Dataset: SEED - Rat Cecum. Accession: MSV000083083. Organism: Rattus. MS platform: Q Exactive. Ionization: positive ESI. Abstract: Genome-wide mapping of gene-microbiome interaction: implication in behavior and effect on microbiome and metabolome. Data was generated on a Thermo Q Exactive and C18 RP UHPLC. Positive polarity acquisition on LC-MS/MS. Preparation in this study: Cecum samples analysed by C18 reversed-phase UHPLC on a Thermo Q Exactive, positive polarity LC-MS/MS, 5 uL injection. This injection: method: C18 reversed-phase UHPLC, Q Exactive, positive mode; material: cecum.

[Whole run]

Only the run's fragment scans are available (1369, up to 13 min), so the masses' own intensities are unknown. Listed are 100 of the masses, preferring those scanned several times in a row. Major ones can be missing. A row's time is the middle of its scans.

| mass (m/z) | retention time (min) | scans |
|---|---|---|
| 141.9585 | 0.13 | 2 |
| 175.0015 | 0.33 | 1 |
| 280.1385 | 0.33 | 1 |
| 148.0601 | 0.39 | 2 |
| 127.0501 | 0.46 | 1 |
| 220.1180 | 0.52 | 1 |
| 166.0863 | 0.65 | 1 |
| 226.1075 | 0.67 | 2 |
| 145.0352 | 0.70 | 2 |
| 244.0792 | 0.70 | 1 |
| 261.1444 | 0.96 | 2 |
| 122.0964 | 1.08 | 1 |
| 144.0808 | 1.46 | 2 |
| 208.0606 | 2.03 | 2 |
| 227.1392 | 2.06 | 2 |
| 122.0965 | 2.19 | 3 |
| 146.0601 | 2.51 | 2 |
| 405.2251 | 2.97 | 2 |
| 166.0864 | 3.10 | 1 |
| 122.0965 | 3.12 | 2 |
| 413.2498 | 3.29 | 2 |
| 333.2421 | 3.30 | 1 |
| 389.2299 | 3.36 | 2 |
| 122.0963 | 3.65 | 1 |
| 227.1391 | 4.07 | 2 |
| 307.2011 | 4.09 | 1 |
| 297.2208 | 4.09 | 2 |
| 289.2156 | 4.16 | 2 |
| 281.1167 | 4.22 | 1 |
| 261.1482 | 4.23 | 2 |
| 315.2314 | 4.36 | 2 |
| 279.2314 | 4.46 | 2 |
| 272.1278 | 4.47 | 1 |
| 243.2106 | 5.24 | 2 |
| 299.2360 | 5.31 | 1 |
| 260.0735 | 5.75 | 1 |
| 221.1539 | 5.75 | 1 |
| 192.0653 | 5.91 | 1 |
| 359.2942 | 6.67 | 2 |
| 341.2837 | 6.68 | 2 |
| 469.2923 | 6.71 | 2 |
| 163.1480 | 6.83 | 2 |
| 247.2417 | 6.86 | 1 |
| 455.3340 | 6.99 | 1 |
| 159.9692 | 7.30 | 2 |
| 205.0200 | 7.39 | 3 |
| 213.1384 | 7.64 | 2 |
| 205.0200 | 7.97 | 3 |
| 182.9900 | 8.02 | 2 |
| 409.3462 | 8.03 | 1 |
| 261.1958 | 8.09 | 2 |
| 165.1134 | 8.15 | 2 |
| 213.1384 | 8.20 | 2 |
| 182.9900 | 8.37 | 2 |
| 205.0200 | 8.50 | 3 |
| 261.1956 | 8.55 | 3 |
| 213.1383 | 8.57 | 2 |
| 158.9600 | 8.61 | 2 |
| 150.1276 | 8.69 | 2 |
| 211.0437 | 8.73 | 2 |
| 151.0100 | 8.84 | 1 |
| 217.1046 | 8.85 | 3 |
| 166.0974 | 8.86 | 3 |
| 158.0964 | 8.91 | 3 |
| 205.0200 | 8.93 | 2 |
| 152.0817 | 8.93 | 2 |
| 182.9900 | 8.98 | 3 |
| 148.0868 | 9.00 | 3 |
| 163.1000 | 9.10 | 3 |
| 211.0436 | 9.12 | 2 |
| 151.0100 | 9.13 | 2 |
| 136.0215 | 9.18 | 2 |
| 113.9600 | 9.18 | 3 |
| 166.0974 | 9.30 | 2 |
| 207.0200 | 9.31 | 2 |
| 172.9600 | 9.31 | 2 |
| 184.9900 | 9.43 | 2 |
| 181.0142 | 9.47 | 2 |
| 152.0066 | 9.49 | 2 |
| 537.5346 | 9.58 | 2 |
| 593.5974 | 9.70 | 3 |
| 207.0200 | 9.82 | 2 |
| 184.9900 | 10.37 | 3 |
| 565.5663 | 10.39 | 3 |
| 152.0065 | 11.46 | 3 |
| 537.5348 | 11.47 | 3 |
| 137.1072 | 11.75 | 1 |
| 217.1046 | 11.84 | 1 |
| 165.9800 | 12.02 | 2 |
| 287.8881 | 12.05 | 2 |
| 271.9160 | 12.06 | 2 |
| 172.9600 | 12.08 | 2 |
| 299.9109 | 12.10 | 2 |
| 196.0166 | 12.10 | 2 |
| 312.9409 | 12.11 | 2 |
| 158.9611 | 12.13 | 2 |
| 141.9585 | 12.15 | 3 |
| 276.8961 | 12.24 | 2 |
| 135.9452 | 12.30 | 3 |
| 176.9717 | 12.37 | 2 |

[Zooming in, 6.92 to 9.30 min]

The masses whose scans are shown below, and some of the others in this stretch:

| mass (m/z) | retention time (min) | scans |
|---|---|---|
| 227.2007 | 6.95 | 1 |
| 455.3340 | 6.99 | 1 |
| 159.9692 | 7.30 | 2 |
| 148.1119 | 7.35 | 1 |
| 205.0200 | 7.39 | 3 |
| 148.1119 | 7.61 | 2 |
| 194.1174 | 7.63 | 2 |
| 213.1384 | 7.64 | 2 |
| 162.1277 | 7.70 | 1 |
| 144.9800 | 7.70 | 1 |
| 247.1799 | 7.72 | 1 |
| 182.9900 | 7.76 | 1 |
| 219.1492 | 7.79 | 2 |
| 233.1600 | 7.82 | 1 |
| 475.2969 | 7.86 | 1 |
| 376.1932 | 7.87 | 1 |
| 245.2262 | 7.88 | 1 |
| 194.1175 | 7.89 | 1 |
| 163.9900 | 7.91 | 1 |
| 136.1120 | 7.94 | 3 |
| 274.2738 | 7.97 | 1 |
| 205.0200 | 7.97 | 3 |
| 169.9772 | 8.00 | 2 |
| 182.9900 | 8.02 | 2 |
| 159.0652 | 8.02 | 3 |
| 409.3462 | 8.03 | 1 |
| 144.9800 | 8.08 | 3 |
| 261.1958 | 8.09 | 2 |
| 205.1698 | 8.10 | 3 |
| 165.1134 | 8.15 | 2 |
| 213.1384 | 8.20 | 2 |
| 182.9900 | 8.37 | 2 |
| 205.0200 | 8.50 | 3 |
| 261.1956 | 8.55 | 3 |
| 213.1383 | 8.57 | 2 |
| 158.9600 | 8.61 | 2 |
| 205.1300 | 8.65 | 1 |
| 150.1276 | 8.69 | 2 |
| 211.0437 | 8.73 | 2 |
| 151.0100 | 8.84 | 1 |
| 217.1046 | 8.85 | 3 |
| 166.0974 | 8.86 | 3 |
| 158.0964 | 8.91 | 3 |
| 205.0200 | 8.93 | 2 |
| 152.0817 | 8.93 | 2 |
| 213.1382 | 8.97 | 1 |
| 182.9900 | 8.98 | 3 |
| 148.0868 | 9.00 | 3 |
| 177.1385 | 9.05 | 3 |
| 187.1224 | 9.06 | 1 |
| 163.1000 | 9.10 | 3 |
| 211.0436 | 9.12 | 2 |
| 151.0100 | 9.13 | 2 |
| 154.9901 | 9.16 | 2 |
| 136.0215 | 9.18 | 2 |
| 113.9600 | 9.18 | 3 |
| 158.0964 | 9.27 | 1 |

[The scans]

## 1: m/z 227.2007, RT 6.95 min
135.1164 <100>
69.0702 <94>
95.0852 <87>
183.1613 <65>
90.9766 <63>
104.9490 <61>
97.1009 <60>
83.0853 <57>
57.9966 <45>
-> C14H27O2+; most likely C14H26O2 as [M+H]+. No structure assigned.

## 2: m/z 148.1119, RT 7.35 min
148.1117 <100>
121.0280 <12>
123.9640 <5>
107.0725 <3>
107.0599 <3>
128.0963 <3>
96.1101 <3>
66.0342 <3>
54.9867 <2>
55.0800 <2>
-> Best ion formula, uncertain: C10H14N+.

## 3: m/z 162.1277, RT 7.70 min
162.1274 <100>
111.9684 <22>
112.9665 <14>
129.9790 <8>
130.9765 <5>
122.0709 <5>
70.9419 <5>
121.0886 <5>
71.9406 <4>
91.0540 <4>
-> The ion is C11H16N+. Another ion of the same compound would help confirm this.

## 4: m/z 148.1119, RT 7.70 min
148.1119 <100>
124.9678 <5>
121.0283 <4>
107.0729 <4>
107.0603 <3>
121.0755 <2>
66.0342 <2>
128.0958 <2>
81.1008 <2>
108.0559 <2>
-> Best ion formula, uncertain: C10H14N+. This scan alone may not settle the call.

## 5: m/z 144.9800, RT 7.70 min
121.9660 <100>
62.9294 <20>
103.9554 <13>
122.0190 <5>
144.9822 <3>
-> Likely inorganic or metal-containing ion. This scan alone may not settle the call. Confidence 0.78.

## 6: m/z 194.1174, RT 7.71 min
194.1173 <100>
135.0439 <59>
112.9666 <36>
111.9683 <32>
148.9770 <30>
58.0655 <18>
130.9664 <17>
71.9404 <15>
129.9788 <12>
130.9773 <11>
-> C11H16NO2+; most likely C11H16NO2 as [M]+. No structure assigned.

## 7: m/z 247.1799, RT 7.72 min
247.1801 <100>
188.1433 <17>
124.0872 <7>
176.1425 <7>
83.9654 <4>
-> Best ion formula, uncertain: C15H23N2O+. Confidence 0.89.
Ranked candidates for C15H22N2O [M+H]+: CC(=O)NCCCCNCC=Cc1ccccc1 (0.12) | not listed (0.88)

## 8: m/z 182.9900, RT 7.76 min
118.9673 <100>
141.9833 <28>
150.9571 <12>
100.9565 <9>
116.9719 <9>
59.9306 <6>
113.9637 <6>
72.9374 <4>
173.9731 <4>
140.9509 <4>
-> Likely inorganic or metal-containing ion. Confidence 0.80.

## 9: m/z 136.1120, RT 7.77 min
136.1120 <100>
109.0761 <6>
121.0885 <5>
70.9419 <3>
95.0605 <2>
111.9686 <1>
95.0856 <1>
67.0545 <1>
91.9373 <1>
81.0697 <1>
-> The ion is C9H14N+.

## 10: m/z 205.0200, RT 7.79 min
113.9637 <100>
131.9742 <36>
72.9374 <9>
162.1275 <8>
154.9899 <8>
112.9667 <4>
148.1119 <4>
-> Likely inorganic or metal-containing ion. Confidence 0.80.

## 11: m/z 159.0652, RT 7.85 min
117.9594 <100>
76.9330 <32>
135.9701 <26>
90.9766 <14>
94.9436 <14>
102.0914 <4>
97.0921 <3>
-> Likely inorganic or metal-containing ion. Confidence 0.80.

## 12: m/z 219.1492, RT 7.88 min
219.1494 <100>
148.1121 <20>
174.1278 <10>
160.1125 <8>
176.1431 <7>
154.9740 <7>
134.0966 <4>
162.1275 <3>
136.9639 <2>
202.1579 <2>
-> C13H19N2O+; most likely C13H18N2O as [M+H]+. No structure assigned. Confidence 0.84.

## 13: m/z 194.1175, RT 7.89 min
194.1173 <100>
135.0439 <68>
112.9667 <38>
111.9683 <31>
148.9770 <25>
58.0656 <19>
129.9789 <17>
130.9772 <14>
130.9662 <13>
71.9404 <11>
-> C11H16NO2+; most likely C11H16NO2 as [M]+. No structure assigned.

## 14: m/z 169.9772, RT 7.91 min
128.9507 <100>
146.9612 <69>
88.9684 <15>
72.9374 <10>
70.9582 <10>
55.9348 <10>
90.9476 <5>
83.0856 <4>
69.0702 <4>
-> Likely inorganic or metal-containing ion. Confidence 0.80.

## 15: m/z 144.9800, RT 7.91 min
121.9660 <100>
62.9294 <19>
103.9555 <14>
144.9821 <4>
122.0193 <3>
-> Likely inorganic or metal-containing ion. This scan alone may not settle the call. Confidence 0.78.

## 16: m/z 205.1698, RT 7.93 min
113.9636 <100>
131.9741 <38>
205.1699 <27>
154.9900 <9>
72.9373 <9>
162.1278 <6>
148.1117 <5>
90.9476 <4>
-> Best ion formula, uncertain: C13H21N2+. This spectrum alone may not be enough to confirm it. Much of the strong signal is not assigned to this ion.

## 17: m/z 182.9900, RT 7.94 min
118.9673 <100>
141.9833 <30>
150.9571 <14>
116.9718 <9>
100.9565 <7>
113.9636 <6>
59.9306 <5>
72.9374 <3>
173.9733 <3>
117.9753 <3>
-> Likely inorganic or metal-containing ion. Confidence 0.80.

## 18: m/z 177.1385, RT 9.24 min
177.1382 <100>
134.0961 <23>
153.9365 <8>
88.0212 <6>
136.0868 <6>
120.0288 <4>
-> C11H17N2+; most likely C11H16N2 as [M+H]+. No structure assigned.

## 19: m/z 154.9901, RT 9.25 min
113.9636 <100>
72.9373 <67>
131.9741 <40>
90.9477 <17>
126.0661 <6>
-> Likely inorganic or metal-containing ion. Confidence 0.80.

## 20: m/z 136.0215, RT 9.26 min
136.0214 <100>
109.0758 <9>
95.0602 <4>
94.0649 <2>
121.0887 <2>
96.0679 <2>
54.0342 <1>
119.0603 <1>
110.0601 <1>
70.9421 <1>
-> Best ion formula, uncertain: C7H6NS+.

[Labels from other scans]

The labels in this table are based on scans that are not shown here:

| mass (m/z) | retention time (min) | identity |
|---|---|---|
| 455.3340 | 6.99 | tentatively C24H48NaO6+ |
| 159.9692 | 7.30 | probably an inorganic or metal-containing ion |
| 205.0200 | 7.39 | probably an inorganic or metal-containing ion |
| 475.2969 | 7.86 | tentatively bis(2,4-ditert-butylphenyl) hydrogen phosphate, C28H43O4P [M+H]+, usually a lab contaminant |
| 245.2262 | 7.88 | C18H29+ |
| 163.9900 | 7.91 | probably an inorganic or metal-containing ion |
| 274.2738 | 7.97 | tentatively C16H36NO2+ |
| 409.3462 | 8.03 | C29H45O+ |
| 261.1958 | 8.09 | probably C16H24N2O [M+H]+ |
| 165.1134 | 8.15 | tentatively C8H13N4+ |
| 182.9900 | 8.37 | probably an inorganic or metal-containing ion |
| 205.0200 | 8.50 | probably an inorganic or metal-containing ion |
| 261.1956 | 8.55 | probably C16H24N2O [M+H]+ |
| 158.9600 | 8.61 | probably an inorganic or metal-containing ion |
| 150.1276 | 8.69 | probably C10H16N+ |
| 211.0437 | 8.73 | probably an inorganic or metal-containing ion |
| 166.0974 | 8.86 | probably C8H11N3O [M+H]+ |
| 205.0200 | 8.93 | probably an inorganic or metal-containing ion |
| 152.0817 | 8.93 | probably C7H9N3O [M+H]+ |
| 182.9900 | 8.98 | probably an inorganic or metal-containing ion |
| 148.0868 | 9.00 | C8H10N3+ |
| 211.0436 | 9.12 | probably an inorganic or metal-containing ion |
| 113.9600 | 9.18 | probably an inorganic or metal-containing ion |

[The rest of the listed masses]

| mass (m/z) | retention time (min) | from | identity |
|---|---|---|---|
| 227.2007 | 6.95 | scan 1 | probably C14H26O2 [M+H]+ |
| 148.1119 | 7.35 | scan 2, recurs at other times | tentatively C10H14N+ (perhaps background, or a peak's tail) |
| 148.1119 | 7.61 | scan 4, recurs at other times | tentatively C10H14N+ (perhaps background, or a peak's tail) |
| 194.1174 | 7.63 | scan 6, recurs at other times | probably C11H16NO2 [M]+ (perhaps background, or a peak's tail) |
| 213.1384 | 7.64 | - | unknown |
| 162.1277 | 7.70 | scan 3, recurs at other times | probably C11H16N+ (perhaps background, or a peak's tail) |
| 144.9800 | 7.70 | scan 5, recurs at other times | probably an inorganic or metal-containing ion (perhaps background, or a peak's tail) |
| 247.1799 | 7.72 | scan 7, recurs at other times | tentatively C15H23N2O+ (perhaps background, or a peak's tail) |
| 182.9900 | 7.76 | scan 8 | probably an inorganic or metal-containing ion |
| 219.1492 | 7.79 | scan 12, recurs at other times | probably C13H18N2O [M+H]+ (perhaps background, or a peak's tail) |
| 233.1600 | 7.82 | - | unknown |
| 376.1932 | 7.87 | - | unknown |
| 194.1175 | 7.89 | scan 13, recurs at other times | probably C11H16NO2 [M]+ (perhaps background, or a peak's tail) |
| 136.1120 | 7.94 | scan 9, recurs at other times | probably C9H14N+ (perhaps background, or a peak's tail) |
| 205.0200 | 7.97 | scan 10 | probably an inorganic or metal-containing ion |
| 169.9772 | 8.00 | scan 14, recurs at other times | probably an inorganic or metal-containing ion (perhaps background, or a peak's tail) |
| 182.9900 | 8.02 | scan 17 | probably an inorganic or metal-containing ion |
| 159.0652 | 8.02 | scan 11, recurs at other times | probably an inorganic or metal-containing ion (perhaps background, or a peak's tail) |
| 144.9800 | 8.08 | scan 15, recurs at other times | probably an inorganic or metal-containing ion (perhaps background, or a peak's tail) |
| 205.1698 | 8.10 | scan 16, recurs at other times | tentatively C13H21N2+ (the spectrum may be mixed) (perhaps background, or a peak's tail) |
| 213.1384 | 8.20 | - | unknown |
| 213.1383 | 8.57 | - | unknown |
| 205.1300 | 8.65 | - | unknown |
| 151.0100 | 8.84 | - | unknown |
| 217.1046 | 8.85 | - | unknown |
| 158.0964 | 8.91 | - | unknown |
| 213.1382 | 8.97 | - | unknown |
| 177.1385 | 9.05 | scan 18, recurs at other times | probably C11H16N2 [M+H]+ (perhaps background, or a peak's tail) |
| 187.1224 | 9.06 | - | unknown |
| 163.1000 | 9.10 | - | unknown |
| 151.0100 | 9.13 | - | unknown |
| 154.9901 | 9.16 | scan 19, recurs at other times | probably an inorganic or metal-containing ion (perhaps background, or a peak's tail) |
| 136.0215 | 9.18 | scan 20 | tentatively C7H6NS+ |
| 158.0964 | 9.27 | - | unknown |